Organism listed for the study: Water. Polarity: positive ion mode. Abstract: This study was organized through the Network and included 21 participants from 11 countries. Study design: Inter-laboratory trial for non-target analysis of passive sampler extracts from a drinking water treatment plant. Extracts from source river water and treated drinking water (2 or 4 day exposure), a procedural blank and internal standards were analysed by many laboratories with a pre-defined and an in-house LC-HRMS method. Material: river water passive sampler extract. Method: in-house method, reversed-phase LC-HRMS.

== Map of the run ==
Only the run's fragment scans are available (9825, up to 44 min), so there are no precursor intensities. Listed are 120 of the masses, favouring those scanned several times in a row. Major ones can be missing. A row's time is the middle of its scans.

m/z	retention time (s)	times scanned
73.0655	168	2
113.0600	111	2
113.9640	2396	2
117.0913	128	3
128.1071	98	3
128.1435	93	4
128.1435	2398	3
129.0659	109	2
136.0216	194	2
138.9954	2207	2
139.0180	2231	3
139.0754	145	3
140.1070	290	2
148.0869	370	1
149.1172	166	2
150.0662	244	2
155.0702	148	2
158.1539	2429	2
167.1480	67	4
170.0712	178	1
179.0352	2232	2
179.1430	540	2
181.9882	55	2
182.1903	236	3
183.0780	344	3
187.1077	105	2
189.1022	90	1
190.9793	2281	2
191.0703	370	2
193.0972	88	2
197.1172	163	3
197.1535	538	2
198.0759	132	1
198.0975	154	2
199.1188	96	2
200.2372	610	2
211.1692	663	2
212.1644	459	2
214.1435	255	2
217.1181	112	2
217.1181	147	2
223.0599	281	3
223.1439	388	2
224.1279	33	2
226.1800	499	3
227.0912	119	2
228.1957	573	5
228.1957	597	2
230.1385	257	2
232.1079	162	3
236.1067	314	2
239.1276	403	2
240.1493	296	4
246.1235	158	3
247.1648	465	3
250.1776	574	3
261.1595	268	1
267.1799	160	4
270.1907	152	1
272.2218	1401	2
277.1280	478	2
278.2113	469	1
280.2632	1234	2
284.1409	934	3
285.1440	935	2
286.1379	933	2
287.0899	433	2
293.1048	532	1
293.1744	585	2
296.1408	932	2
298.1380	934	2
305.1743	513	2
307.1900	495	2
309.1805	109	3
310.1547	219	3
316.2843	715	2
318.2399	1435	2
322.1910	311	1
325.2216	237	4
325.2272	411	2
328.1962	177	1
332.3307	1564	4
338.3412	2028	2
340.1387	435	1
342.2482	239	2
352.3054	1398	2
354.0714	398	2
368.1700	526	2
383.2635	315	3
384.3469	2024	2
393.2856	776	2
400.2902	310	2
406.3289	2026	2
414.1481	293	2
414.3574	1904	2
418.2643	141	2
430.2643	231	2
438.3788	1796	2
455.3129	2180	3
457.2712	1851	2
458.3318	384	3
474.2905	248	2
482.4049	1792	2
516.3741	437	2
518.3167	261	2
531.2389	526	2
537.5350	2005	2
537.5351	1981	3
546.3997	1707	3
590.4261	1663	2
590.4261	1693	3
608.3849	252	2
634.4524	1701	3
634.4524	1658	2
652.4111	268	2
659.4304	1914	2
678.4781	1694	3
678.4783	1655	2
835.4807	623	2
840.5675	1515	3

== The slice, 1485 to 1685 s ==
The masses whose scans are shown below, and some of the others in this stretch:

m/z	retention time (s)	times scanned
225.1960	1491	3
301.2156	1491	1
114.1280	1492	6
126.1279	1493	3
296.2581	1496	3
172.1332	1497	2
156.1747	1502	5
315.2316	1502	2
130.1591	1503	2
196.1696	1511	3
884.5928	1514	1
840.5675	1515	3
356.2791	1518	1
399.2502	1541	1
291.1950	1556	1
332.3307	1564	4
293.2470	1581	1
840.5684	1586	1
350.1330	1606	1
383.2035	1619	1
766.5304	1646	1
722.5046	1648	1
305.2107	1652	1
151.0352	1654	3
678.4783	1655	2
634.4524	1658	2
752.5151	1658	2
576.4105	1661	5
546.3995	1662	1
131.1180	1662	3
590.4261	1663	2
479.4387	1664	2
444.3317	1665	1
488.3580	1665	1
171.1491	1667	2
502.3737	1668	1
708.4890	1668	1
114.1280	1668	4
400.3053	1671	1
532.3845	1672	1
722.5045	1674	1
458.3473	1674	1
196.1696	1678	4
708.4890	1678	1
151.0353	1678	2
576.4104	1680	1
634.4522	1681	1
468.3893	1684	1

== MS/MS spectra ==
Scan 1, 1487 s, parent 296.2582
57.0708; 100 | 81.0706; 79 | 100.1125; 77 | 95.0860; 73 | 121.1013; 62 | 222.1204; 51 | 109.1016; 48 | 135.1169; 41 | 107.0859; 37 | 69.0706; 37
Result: Composition C18H34NO2+; not identified further. (p = 1.00).
Fragment ions: m/z 57.0708 C4H9+ | m/z 69.0706 C5H9+ | m/z 81.0706 C6H9+ | m/z 95.0860 C7H11+ | m/z 100.1125 C6H14N+ | m/z 107.0859 C8H11+ | m/z 109.1016 C8H13+ | m/z 121.1013 C9H13+ | m/z 135.1169 C10H15+

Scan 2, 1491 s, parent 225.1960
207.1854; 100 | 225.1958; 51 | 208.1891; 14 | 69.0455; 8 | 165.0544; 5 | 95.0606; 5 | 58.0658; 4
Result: C13H25N2O+; most likely C13H24N2O as [M+H]+. No structure assigned. (p = 0.96).
Fragment ions: m/z 58.0658 C3H8N+ | m/z 69.0455 C3H5N2+ | m/z 95.0606 C5H7N2+ | m/z 207.1854 C13H23N2+ (loss of H2O) | m/z 225.1958 precursor
Structure candidates for C13H24N2O [M+H]+, most likely first: 1-(1H-imidazol-2-yl)decan-1-ol, CCCCCCCCCC(O)c1ncc[nH]1: 36% | 1-(1H-imidazol-2-yl)decan-2-ol, CCCCCCCCC(O)Cc1ncc[nH]1: 12% | CCCCCCCCCC(O)c1cnc[nH]1 (in silico): 4% | something else: 48%

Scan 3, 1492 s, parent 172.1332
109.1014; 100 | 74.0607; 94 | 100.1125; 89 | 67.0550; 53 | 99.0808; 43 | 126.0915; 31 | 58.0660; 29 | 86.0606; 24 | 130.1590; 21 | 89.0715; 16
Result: Composition C9H18NO2+; not identified further. (p = 1.00).
Fragment ions: m/z 67.0550 C5H7+ | m/z 99.0808 C6H11O+ (loss of C3H7NO) | m/z 109.1014 C8H13+ (loss of CH5NO2)

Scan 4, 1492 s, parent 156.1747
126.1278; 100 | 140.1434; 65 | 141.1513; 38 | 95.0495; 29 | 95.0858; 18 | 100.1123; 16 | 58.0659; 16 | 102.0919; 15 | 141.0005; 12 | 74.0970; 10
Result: Composition C10H22N+; not identified further. (p = 0.98).
Fragment ions: m/z 58.0659 C3H8N+ (loss of C7H14) | m/z 74.0970 C4H12N+ (loss of C6H10) | m/z 100.1123 C6H14N+ (loss of C4H8) | m/z 126.1278 C8H16N+ (loss of C2H6) | m/z 140.1434 C9H18N+ (loss of CH4)

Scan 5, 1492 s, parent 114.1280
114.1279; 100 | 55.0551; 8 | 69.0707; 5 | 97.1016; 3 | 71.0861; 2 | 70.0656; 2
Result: C7H16N+; most likely C7H15N as [M+H]+. No structure assigned. (p = 0.99).
Fragment ions: m/z 55.0551 C4H7+ (loss of C3H9N) | m/z 69.0707 C5H9+ (loss of C2H7N) | m/z 70.0656 C4H8N+ (loss of C3H8) | m/z 71.0861 C5H11+ (loss of C2H5N) | m/z 97.1016 C7H13+ (loss of NH3) | m/z 114.1279 precursor
Structure candidates for C7H15N [M+H]+, most likely first: Azocane, C1CCCNCCC1: 10% | 2,6-Dimethylpiperidine, CC1CCCC(C)N1: 4% | hept-6-en-1-amine, C=CCCCCCN: 3% | N-ethenyl-3-methylbutan-1-amine, C=CNCCC(C)C: 3% | something else: 80%

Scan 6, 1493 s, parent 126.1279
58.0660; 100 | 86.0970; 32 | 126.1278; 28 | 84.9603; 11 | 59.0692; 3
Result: Composition C8H16N+; not identified further. Possibly formed in the source. (p = 0.97).
Fragment ions: m/z 58.0660 C3H8N+ (loss of C5H8) | m/z 86.0970 C5H12N+ (loss of C3H4) | m/z 126.1278 precursor

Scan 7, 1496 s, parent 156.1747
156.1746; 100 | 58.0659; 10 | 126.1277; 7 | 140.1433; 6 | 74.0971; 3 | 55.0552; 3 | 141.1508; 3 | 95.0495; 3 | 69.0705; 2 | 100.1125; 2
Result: Composition C10H22N+; not identified further. (p = 1.00).
Fragment ions: m/z 58.0659 C3H8N+ (loss of C7H14) | m/z 69.0705 C5H9+ (loss of C5H13N) | m/z 74.0971 C4H12N+ (loss of C6H10) | m/z 100.1125 C6H14N+ (loss of C4H8) | m/z 126.1277 C8H16N+ (loss of C2H6) | m/z 140.1433 C9H18N+ (loss of CH4) | m/z 156.1746 precursor
Structure candidates for C10H22N [M]+, most likely first: 1,1,4,4-tetramethylazepan-1-ium, CC1(C)CCC[N+](C)(C)CC1: 10% | 1,1,2,2,3,3-hexamethylpyrrolidin-1-ium, CC1(C)CC[N+](C)(C)C1(C)C: 4% | something else: 86%

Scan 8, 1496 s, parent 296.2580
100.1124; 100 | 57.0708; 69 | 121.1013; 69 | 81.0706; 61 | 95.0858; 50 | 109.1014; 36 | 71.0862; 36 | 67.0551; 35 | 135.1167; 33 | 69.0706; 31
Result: Composition C18H34NO2+; not identified further. (p = 1.00).
Fragment ions: m/z 57.0708 C4H9+ | m/z 67.0551 C5H7+ | m/z 69.0706 C5H9+ | m/z 71.0862 C5H11+ | m/z 81.0706 C6H9+ | m/z 95.0858 C7H11+ | m/z 100.1124 C6H14N+ | m/z 109.1014 C8H13+ | m/z 121.1013 C9H13+ | m/z 135.1167 C10H15+

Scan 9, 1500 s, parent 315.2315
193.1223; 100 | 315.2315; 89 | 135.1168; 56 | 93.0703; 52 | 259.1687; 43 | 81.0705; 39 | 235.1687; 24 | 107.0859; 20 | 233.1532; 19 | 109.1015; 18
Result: Composition C21H31O2+; not identified further. (p = 1.00).
Fragment ions: m/z 81.0705 C6H9+ | m/z 93.0703 C7H9+ | m/z 107.0859 C8H11+ | m/z 109.1015 C8H13+ | m/z 135.1168 C10H15+ | m/z 193.1223 C12H17O2+ | m/z 233.1532 C15H21O2+ (loss of C6H10) | m/z 235.1687 C15H23O2+ (loss of C6H8) | m/z 259.1687 C17H23O2+ (loss of C4H8) | m/z 315.2315 precursor

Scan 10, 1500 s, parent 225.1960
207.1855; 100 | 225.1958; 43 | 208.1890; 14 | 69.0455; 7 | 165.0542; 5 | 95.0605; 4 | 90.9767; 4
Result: C13H25N2O+; most likely C13H24N2O as [M+H]+. No structure assigned. (p = 0.96).
Fragment ions: m/z 69.0455 C3H5N2+ | m/z 207.1855 C13H23N2+ (loss of H2O) | m/z 225.1958 precursor
Structure candidates for C13H24N2O [M+H]+, most likely first: 1-(1H-imidazol-2-yl)decan-1-ol, CCCCCCCCCC(O)c1ncc[nH]1: 36% | 1-(1H-imidazol-2-yl)decan-2-ol, CCCCCCCCC(O)Cc1ncc[nH]1: 12% | CCCCCCCCCC(O)c1cnc[nH]1 (in silico): 4% | something else: 48%

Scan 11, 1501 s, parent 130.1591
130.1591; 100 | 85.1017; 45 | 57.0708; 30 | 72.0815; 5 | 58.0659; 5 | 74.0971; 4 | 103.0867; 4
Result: Composition C8H20N+; not identified further. (p = 0.97).
Fragment ions: m/z 57.0708 C4H9+ (loss of C4H11N) | m/z 58.0659 C3H8N+ (loss of C5H12) | m/z 72.0815 C4H10N+ (loss of C4H10) | m/z 74.0971 C4H12N+ (loss of C4H8) | m/z 85.1017 C6H13+ (loss of C2H7N) | m/z 130.1591 precursor

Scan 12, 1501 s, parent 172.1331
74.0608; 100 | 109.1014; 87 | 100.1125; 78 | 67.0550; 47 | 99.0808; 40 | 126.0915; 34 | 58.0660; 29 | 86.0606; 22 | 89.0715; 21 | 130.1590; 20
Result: Composition C9H18NO2+; not identified further. (p = 1.00).
Fragment ions: m/z 67.0550 C5H7+ | m/z 99.0808 C6H11O+ (loss of C3H7NO) | m/z 109.1014 C8H13+ (loss of CH5NO2)

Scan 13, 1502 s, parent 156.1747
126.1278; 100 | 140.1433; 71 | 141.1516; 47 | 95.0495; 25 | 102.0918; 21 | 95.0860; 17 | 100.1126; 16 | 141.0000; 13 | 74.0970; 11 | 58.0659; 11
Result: Composition C10H22N+; not identified further. (p = 0.98).
Fragment ions: m/z 58.0659 C3H8N+ (loss of C7H14) | m/z 74.0970 C4H12N+ (loss of C6H10) | m/z 100.1126 C6H14N+ (loss of C4H8) | m/z 126.1278 C8H16N+ (loss of C2H6) | m/z 140.1433 C9H18N+ (loss of CH4)

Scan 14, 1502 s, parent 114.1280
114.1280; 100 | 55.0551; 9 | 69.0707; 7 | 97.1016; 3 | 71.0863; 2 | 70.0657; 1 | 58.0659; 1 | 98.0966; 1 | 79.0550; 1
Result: C7H16N+; most likely C7H15N as [M+H]+. No structure assigned. (p = 0.99).
Fragment ions: m/z 55.0551 C4H7+ (loss of C3H9N) | m/z 58.0659 C3H8N+ (loss of C4H8) | m/z 69.0707 C5H9+ (loss of C2H7N) | m/z 70.0657 C4H8N+ (loss of C3H8) | m/z 71.0863 C5H11+ (loss of C2H5N) | m/z 97.1016 C7H13+ (loss of NH3) | m/z 98.0966 C6H12N+ (loss of CH4) | m/z 114.1280 precursor
Structure candidates for C7H15N [M+H]+, most likely first: Azocane, C1CCCNCCC1: 10% | 2,6-Dimethylpiperidine, CC1CCCC(C)N1: 4% | hept-6-en-1-amine, C=CCCCCCN: 3% | N-ethenyl-3-methylbutan-1-amine, C=CNCCC(C)C: 3% | something else: 80%

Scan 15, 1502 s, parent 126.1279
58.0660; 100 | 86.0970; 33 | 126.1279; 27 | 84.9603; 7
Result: Composition C8H16N+; not identified further. Possibly formed in the source. (p = 0.98).
Fragment ions: m/z 58.0660 C3H8N+ (loss of C5H8) | m/z 86.0970 C5H12N+ (loss of C3H4) | m/z 126.1279 precursor

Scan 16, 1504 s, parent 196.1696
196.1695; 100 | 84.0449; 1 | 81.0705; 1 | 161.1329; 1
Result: Composition C12H22NO+; not identified further. (p = 0.99).
Fragment ions: m/z 81.0705 C6H9+ | m/z 84.0449 C4H6NO+ | m/z 161.1329 C12H17+ (loss of H2O + NH3) | m/z 196.1695 precursor
Structure candidates for C12H21NO [M+H]+, most likely first: 3-(1-aminoethyl)adamantan-1-ol, CC(N)C12CC3CC(CC(O)(C3)C1)C2: 6% | 1,3-dimethyl-2-oxatricyclo[5.3.1.03,8]undecan-9-amine, CC12CC(N)C3C(CCCC3(C)O1)C2: 5% | something else: 89%

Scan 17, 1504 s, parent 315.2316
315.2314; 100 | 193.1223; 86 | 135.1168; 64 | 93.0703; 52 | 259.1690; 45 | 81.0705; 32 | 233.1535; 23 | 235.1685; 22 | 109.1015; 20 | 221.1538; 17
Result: C21H31O2+; most likely C21H30O2 as [M+H]+. No structure assigned. (p = 0.95).
Fragment ions: m/z 81.0705 C6H9+ | m/z 93.0703 C7H9+ | m/z 109.1015 C8H13+ | m/z 135.1168 C10H15+ | m/z 193.1223 C12H17O2+ | m/z 221.1538 C14H21O2+ (loss of C7H10) | m/z 233.1535 C15H21O2+ (loss of C6H10) | m/z 235.1685 C15H23O2+ (loss of C6H8) | m/z 259.1690 C17H23O2+ (loss of C4H8) | m/z 315.2314 precursor
Structure candidates for C21H30O2 [M+H]+, most likely first: delta9-Tetrahydrocannabinol, CCCCCc1cc(O)c2c(c1)OC(C)(C)C1CCC(C)=CC21: 21% | Cannabidiol, C=C(C)C1CCC(C)=CC1c1c(O)cc(CCCCC)cc1O: 19% | Isotetrahydrocannabinol, C=C(C)C1CCC2(C)CC1c1c(O)cc(CCCCC)cc1O2: 4% | C=C(C)C1CCC=C(C)C1c1c(O)cc(CCCCC)cc1O: 4% | CC=CC1CCC(C)=CC1c1c(O)cc(CCCCC)cc1O: 4% | something else: 48%

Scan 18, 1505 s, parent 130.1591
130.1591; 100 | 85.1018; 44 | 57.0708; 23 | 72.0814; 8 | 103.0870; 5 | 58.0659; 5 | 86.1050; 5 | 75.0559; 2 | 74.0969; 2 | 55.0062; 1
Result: Composition C8H20N+; not identified further. (p = 0.97). Likely class: Organonitrogen compounds.
Fragment ions: m/z 57.0708 C4H9+ (loss of C4H11N) | m/z 58.0659 C3H8N+ (loss of C5H12) | m/z 72.0814 C4H10N+ (loss of C4H10) | m/z 74.0969 C4H12N+ (loss of C4H8) | m/z 85.1018 C6H13+ (loss of C2H7N) | m/z 130.1591 precursor

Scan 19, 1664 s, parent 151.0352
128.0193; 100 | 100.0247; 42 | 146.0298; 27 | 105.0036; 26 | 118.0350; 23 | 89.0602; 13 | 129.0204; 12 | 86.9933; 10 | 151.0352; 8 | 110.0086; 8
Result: Likely magnesium adduct ion: MgC5H7N2O2+. (p = 0.79)

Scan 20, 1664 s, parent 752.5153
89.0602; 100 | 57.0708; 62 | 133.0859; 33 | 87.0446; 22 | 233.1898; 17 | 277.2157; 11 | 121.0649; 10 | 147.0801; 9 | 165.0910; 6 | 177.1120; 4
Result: [M+NH4]+ of C38H70O13, probably CC(C)(C)CC(C)(C)c1ccc(OCCOCCOCCOCCOCCOCCOCCOCCOCCOCCOCCOCCO)cc1. (p = 0.75). Likely class: Benzene and substituted derivatives.
Fragment ions: m/z 57.0708 C4H9+ (piece *C(C)(C)C) | m/z 87.0446 C4H7O2+ | m/z 89.0602 C4H9O2+ (piece *CCOCCO) | m/z 121.0649 C8H9O+ | m/z 133.0859 C6H13O3+ (piece *CCOCCOCCO) | m/z 147.0801 C10H11O+ | m/z 165.0910 C10H13O2+ | m/z 233.1898 C16H25O+ (piece *CCOc1ccc(C(C)(C)CC(C)(C)C)cc1) | m/z 277.2157 C18H29O2+ (piece *CCOCCOc1ccc(C(C)(C)CC(C)(C)C)cc1)
Structure candidates for C38H70O13 [M+NH4]+, most likely first: CC(C)(C)CC(C)(C)c1ccc(OCCOCCOCCOCCOCCOCCOCCOCCOCCOCCOCCOCCO)cc1: 75% | CCCCCCCCc1ccc(OCCOCCOCCOCCOCCOCCOCCOCCOCCOCCOCCOCCO)cc1: 4% | something else: 21%

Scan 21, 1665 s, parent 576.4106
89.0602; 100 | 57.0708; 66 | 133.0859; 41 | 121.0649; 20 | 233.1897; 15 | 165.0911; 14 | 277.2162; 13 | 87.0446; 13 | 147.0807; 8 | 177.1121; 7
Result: [M+NH4]+ of C30H54O9, probably Anapoe-X-114, CC(C)(C)CC(C)(C)c1ccc(OCCOCCOCCOCCOCCOCCOCCOCCO)cc1. (p = 0.72).
Fragment ions: m/z 57.0708 C4H9+ (piece *C(C)(C)C) | m/z 87.0446 C4H7O2+ | m/z 89.0602 C4H9O2+ (piece *CCOCCO) | m/z 121.0649 C8H9O+ | m/z 133.0859 C6H13O3+ (piece *CCOCCOCCO) | m/z 147.0807 C10H11O+ | m/z 165.0911 C10H13O2+ | m/z 177.1121 C8H17O4+ (piece *CCOCCOCCOCCO) | m/z 233.1897 C16H25O+ (piece *CCOc1ccc(C(C)(C)CC(C)(C)C)cc1) | m/z 277.2162 C18H29O2+ (piece *CCOCCOc1ccc(C(C)(C)CC(C)(C)C)cc1)
Structure candidates for C30H54O9 [M+NH4]+, most likely first: Anapoe-X-114, CC(C)(C)CC(C)(C)c1ccc(OCCOCCOCCOCCOCCOCCOCCOCCO)cc1: 72% | something else: 28%

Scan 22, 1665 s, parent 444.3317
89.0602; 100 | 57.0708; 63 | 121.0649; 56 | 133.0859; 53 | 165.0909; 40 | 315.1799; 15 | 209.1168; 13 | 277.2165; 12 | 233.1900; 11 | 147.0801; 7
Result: [M+NH4]+ of C24H42O6, probably CC(C)(C)CC(C)(C)c1ccc(OCCOCCOCCOCCOCCO)cc1. (p = 0.75). Likely class: Benzene and substituted derivatives.
Fragment ions: m/z 57.0708 C4H9+ (piece *C(C)(C)C) | m/z 121.0649 C8H9O+ | m/z 147.0801 C10H11O+ | m/z 165.0909 C10H13O2+ | m/z 209.1168 C12H17O3+ | m/z 233.1900 C16H25O+ (piece *CCOc1ccc(C(C)(C)CC(C)(C)C)cc1) | m/z 315.1799 C16H27O6+ (piece *c1ccc(OCCOCCOCCOCCOCCO)cc1)
Structure candidates for C24H42O6 [M+NH4]+, most likely first: CC(C)(C)CC(C)(C)c1ccc(OCCOCCOCCOCCOCCO)cc1: 75% | something else: 25%

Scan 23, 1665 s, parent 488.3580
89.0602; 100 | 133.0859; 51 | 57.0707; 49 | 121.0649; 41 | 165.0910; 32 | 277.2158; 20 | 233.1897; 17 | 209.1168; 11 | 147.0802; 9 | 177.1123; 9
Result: [M+NH4]+ of C26H46O7, probably CC(C)(C)CC(C)(C)c1ccc(OCCOCCOCCOCCOCCOCCO)cc1. (p = 0.77).
Fragment ions: m/z 57.0707 C4H9+ (piece *C(C)(C)C) | m/z 121.0649 C8H9O+ | m/z 147.0802 C10H11O+ | m/z 165.0910 C10H13O2+ | m/z 209.1168 C12H17O3+ | m/z 233.1897 C16H25O+ (piece *CCOc1ccc(C(C)(C)CC(C)(C)C)cc1)
Structure candidates for C26H46O7 [M+NH4]+, most likely first: CC(C)(C)CC(C)(C)c1ccc(OCCOCCOCCOCCOCCOCCO)cc1: 77% | something else: 23%

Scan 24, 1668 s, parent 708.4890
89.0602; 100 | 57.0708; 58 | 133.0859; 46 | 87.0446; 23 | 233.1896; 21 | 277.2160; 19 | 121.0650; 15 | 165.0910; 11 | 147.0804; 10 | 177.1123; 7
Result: [M+NH4]+ of C36H66O12, probably Octoxynol-11, CC(C)(C)CC(C)(C)c1ccc(OCCOCCOCCOCCOCCOCCOCCOCCOCCOCCOCCO)cc1. (p = 0.76). Likely class: Benzene and substituted derivatives.
Fragment ions: m/z 57.0708 C4H9+ (piece *C(C)(C)C) | m/z 87.0446 C4H7O2+ | m/z 89.0602 C4H9O2+ (piece *CCOCCO) | m/z 121.0650 C8H9O+ | m/z 133.0859 C6H13O3+ (piece *CCOCCOCCO) | m/z 147.0804 C10H11O+ | m/z 165.0910 C10H13O2+ | m/z 177.1123 C8H17O4+ (piece *CCOCCOCCOCCO) | m/z 233.1896 C16H25O+ (piece *CCOc1ccc(C(C)(C)CC(C)(C)C)cc1) | m/z 277.2160 C18H29O2+ (piece *CCOCCOc1ccc(C(C)(C)CC(C)(C)C)cc1)
Structure candidates for C36H66O12 [M+NH4]+, most likely first: Octoxynol-11, CC(C)(C)CC(C)(C)c1ccc(OCCOCCOCCOCCOCCOCCOCCOCCOCCOCCOCCO)cc1: 76% | CCCCCCCCc1ccc(OCCOCCOCCOCCOCCOCCOCCOCCOCCOCCOCCO)cc1: 3% | something else: 21%

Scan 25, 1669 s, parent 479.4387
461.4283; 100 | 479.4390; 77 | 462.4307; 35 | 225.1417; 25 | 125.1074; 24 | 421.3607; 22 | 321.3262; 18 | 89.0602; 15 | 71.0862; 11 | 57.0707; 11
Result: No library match. No formula scored well. Precursor loses H2O to 461.4283. Small ions: 125.1074 C7H13N2+.

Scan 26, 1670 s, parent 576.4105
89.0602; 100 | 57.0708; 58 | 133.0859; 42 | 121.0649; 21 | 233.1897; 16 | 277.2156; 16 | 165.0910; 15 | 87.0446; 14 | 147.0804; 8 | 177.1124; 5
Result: [M+NH4]+ of C30H54O9; best candidate, uncertain: Anapoe-X-114, CC(C)(C)CC(C)(C)c1ccc(OCCOCCOCCOCCOCCOCCOCCOCCO)cc1. (p = 0.52).
Fragment ions: m/z 57.0708 C4H9+ | m/z 87.0446 C4H7O2+ | m/z 89.0602 C4H9O2+ | m/z 121.0649 C8H9O+ | m/z 133.0859 C6H13O3+ | m/z 147.0804 C10H11O+ | m/z 165.0910 C10H13O2+ | m/z 177.1124 C8H17O4+ | m/z 233.1897 C16H25O+ | m/z 277.2156 C18H29O2+
Structure candidates for C30H54O9 [M+NH4]+, most likely first: Anapoe-X-114, CC(C)(C)CC(C)(C)c1ccc(OCCOCCOCCOCCOCCOCCOCCOCCO)cc1: 52% | CCCCCCCCc1ccc(OCCOCCOCCOCCOCCOCCOCCOCCO)cc1: 11% | something else: 37%

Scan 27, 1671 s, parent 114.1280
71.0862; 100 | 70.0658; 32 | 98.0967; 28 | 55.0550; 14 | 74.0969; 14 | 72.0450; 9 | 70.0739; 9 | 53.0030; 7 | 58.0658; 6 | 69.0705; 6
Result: Ion formula probably C7H16N+. (p = 0.67).
Fragment ions: m/z 55.0550 C4H7+ (loss of C3H9N) | m/z 58.0658 C3H8N+ (loss of C4H8) | m/z 69.0705 C5H9+ (loss of C2H7N) | m/z 70.0658 C4H8N+ (loss of C3H8) | m/z 71.0862 C5H11+ (loss of C2H5N) | m/z 74.0969 C4H12N+ (loss of C3H4) | m/z 98.0967 C6H12N+ (loss of CH4)

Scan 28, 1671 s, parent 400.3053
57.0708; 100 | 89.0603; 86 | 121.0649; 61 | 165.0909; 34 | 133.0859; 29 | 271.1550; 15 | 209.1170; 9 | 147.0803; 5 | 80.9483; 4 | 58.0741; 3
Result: [M+NH4]+ of C22H38O5, probably Triton X-45(n=4), CC(C)(C)CC(C)(C)c1ccc(OCCOCCOCCOCCO)cc1. (p = 0.72). Likely class: Benzene and substituted derivatives.
Fragment ions: m/z 57.0708 C4H9+ (piece *C(C)(C)C) | m/z 121.0649 C8H9O+ | m/z 147.0803 C10H11O+ | m/z 165.0909 C10H13O2+ | m/z 209.1170 C12H17O3+ | m/z 271.1550 C14H23O5+ (piece *c1ccc(OCCOCCOCCOCCO)cc1)
Structure candidates for C22H38O5 [M+NH4]+, most likely first: Triton X-45(n=4), CC(C)(C)CC(C)(C)c1ccc(OCCOCCOCCOCCO)cc1: 72% | something else: 28%

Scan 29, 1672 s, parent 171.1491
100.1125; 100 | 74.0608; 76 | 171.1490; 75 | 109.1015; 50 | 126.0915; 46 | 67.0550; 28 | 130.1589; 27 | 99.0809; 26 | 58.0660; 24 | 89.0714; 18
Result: C9H19N2O+; most likely C9H18N2O as [M+H]+. No structure assigned. (p = 0.87).
Fragment ions: m/z 58.0660 C3H8N+ | m/z 67.0550 C5H7+ | m/z 74.0608 C3H8NO+ (loss of C6H11N) | m/z 89.0714 C3H9N2O+ (loss of C6H10) | m/z 99.0809 C6H11O+ (loss of C3H8N2) | m/z 100.1125 C6H14N+ (loss of C3H5NO) | m/z 109.1015 C8H13+ (loss of CH6N2O) | m/z 126.0915 C7H12NO+ (loss of C2H7N) | m/z 171.1490 precursor

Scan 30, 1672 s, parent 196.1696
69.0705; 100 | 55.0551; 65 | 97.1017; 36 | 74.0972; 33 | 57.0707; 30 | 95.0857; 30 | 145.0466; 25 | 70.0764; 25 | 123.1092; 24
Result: Tentatively 11-isocyanatoundec-1-ene, C=CCCCCCCCCCN=C=O or a related isomer (C12H21NO, [M+H]+). (p = 0.54).
Fragment ions: m/z 55.0551 C4H7+ | m/z 57.0707 C4H9+ | m/z 69.0705 C5H9+ | m/z 74.0972 C4H12N+ | m/z 95.0857 C7H11+ | m/z 97.1017 C7H13+ (loss of C5H9NO)

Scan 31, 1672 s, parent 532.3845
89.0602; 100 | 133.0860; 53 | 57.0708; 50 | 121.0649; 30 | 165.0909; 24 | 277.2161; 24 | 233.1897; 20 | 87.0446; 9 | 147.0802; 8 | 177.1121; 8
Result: [M+NH4]+ of C28H50O8, probably CC(C)(C)CC(C)(C)c1ccc(OCCOCCOCCOCCOCCOCCOCCO)cc1. (p = 0.78). Likely class: Benzene and substituted derivatives.
Fragment ions: m/z 57.0708 C4H9+ (piece *C(C)(C)C) | m/z 87.0446 C4H7O2+ | m/z 121.0649 C8H9O+ | m/z 147.0802 C10H11O+ | m/z 165.0909 C10H13O2+ | m/z 233.1897 C16H25O+ (piece *CCOc1ccc(C(C)(C)CC(C)(C)C)cc1) | m/z 277.2161 C18H29O2+ (piece *CCOCCOc1ccc(C(C)(C)CC(C)(C)C)cc1)
Structure candidates for C28H50O8 [M+NH4]+, most likely first: CC(C)(C)CC(C)(C)c1ccc(OCCOCCOCCOCCOCCOCCOCCO)cc1: 78% | something else: 22%

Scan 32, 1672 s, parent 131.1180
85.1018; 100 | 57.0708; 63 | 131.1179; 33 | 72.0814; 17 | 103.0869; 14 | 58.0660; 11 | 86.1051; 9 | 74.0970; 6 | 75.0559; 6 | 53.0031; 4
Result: C6H15N2O+; most likely C6H14N2O as [M+H]+. No structure assigned. (p = 0.93).
Fragment ions: m/z 53.0031 C3HO+ | m/z 57.0708 C4H9+ (loss of C2H6N2O) | m/z 58.0660 C3H8N+ (loss of C3H7NO) | m/z 72.0814 C4H10N+ (loss of C2H5NO) | m/z 74.0970 C4H12N+ (loss of C2H3NO) | m/z 75.0559 C2H7N2O+ (loss of C4H8) | m/z 103.0869 C4H11N2O+ (loss of C2H4) | m/z 131.1179 precursor
Structure candidates for C6H14N2O [M+H]+, most likely first: N-butyl-N-ethylnitrous amide, CCCCN(CC)N=O: 31% | something else: 69%

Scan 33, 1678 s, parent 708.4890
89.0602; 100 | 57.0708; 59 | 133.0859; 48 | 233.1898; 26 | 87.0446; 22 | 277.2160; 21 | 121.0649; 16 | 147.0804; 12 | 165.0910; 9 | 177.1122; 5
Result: [M+NH4]+ of C36H66O12, probably Octoxynol-11, CC(C)(C)CC(C)(C)c1ccc(OCCOCCOCCOCCOCCOCCOCCOCCOCCOCCOCCO)cc1. (p = 0.76). Likely class: Benzene and substituted derivatives.
Fragment ions: m/z 57.0708 C4H9+ (piece *C(C)(C)C) | m/z 87.0446 C4H7O2+ | m/z 89.0602 C4H9O2+ (piece *CCOCCO) | m/z 121.0649 C8H9O+ | m/z 133.0859 C6H13O3+ (piece *CCOCCOCCO) | m/z 147.0804 C10H11O+ | m/z 165.0910 C10H13O2+ | m/z 177.1122 C8H17O4+ (piece *CCOCCOCCOCCO) | m/z 233.1898 C16H25O+ (piece *CCOc1ccc(C(C)(C)CC(C)(C)C)cc1) | m/z 277.2160 C18H29O2+ (piece *CCOCCOc1ccc(C(C)(C)CC(C)(C)C)cc1)
Structure candidates for C36H66O12 [M+NH4]+, most likely first: Octoxynol-11, CC(C)(C)CC(C)(C)c1ccc(OCCOCCOCCOCCOCCOCCOCCOCCOCCOCCOCCO)cc1: 76% | CCCCCCCCc1ccc(OCCOCCOCCOCCOCCOCCOCCOCCOCCOCCOCCO)cc1: 3% | something else: 21%

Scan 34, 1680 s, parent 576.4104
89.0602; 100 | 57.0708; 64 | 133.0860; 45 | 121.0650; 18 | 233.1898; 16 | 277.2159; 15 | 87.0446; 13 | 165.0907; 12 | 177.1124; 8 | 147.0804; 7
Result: [M+NH4]+ of C30H54O9; best candidate, uncertain: Anapoe-X-114, CC(C)(C)CC(C)(C)c1ccc(OCCOCCOCCOCCOCCOCCOCCOCCO)cc1. (p = 0.52).
Fragment ions: m/z 57.0708 C4H9+ | m/z 87.0446 C4H7O2+ | m/z 89.0602 C4H9O2+ | m/z 121.0650 C8H9O+ | m/z 133.0860 C6H13O3+ | m/z 147.0804 C10H11O+ | m/z 165.0907 C10H13O2+ | m/z 177.1124 C8H17O4+ | m/z 233.1898 C16H25O+ | m/z 277.2159 C18H29O2+
Structure candidates for C30H54O9 [M+NH4]+, most likely first: Anapoe-X-114, CC(C)(C)CC(C)(C)c1ccc(OCCOCCOCCOCCOCCOCCOCCOCCO)cc1: 52% | CCCCCCCCc1ccc(OCCOCCOCCOCCOCCOCCOCCOCCO)cc1: 11% | something else: 37%

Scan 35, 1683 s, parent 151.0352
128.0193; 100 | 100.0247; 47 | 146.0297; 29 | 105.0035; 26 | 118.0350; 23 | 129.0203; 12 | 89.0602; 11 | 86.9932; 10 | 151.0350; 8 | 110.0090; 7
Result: Likely magnesium adduct ion: MgC5H7N2O2+. (p = 0.79)

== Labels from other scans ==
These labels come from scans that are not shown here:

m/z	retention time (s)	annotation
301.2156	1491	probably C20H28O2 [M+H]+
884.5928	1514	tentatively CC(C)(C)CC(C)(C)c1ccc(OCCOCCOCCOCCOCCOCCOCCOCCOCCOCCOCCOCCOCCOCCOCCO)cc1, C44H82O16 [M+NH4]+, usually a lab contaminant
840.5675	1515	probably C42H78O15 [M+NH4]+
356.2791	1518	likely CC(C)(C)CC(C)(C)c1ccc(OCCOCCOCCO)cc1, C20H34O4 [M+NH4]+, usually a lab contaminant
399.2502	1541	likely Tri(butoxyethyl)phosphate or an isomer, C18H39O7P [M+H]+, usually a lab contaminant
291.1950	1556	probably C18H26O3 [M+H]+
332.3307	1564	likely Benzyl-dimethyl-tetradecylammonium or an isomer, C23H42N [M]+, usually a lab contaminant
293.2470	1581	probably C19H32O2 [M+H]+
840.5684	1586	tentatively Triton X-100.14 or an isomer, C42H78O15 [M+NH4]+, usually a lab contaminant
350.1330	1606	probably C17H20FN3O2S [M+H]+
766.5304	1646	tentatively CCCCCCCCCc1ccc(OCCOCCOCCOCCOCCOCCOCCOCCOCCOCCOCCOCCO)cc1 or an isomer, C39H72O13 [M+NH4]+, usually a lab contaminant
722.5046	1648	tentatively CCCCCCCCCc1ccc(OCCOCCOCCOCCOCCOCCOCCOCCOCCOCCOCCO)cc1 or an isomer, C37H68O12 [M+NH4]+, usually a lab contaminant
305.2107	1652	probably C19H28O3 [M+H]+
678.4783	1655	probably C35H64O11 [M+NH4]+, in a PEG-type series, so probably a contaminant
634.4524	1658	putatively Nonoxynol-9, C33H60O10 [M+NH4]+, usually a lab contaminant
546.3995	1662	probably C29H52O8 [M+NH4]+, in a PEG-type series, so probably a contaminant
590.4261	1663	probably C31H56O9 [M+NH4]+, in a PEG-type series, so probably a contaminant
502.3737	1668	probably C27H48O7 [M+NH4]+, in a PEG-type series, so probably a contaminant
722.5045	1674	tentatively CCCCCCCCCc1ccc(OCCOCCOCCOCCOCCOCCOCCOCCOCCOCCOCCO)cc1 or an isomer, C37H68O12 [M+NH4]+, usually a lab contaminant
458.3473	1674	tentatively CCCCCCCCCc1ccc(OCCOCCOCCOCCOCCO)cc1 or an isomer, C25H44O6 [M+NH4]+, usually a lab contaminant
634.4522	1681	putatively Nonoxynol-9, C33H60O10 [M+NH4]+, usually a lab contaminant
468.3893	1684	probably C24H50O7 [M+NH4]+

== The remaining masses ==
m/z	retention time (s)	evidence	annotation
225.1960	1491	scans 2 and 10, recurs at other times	probably C13H24N2O [M+H]+ (perhaps background, or a peak's tail)
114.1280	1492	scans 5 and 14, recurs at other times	probably C7H15N [M+H]+ (perhaps background, or a peak's tail)
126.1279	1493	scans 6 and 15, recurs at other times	probably C8H16N+ (perhaps background, or a peak's tail)
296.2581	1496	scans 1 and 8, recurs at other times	C18H34NO2+ (perhaps background, or a peak's tail)
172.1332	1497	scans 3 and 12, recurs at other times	C9H18NO2+ (perhaps background, or a peak's tail)
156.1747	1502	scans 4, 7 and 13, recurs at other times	C10H22N+ (perhaps background, or a peak's tail)
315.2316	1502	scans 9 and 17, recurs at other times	probably C21H30O2 [M+H]+ (perhaps background, or a peak's tail)
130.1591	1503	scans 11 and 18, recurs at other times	C8H20N+ (perhaps background, or a peak's tail)
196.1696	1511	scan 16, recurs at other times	C12H22NO+ (perhaps background, or a peak's tail)
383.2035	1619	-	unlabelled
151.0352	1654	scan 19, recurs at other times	probably a magnesium adduct ion (perhaps background, or a peak's tail)
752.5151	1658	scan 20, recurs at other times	likely CC(C)(C)CC(C)(C)c1ccc(OCCOCCOCCOCCOCCOCCOCCOCCOCCOCCOCCOCCO)cc1, C38H70O13 [M+NH4]+, usually a lab contaminant (perhaps background, or a peak's tail)
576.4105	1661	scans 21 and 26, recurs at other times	likely Anapoe-X-114, C30H54O9 [M+NH4]+, usually a lab contaminant (perhaps background, or a peak's tail)
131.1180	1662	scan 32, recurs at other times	probably C6H14N2O [M+H]+ (perhaps background, or a peak's tail)
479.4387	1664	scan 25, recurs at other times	unlabelled (perhaps background, or a peak's tail)
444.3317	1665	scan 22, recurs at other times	likely CC(C)(C)CC(C)(C)c1ccc(OCCOCCOCCOCCOCCO)cc1, C24H42O6 [M+NH4]+, usually a lab contaminant (perhaps background, or a peak's tail)
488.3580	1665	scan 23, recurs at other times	likely CC(C)(C)CC(C)(C)c1ccc(OCCOCCOCCOCCOCCOCCO)cc1, C26H46O7 [M+NH4]+, usually a lab contaminant (perhaps background, or a peak's tail)
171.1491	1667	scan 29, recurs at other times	probably C9H18N2O [M+H]+ (perhaps background, or a peak's tail)
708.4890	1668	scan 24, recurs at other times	likely Octoxynol-11, C36H66O12 [M+NH4]+, usually a lab contaminant (perhaps background, or a peak's tail)
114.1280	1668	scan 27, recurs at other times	tentatively C7H16N+ (perhaps background, or a peak's tail)
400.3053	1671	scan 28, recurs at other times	likely Triton X-45(n=4), C22H38O5 [M+NH4]+, usually a lab contaminant (perhaps background, or a peak's tail)
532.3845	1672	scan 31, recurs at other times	likely CC(C)(C)CC(C)(C)c1ccc(OCCOCCOCCOCCOCCOCCOCCO)cc1, C28H50O8 [M+NH4]+, usually a lab contaminant (perhaps background, or a peak's tail)
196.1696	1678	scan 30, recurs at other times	tentatively 11-isocyanatoundec-1-ene or an isomer, C12H21NO [M+H]+ (perhaps background, or a peak's tail)
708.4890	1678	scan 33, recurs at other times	likely Octoxynol-11, C36H66O12 [M+NH4]+, usually a lab contaminant (perhaps background, or a peak's tail)
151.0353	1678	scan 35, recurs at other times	probably a magnesium adduct ion (perhaps background, or a peak's tail)
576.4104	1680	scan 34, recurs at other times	tentatively Anapoe-X-114, C30H54O9 [M+NH4]+, usually a lab contaminant (perhaps background, or a peak's tail)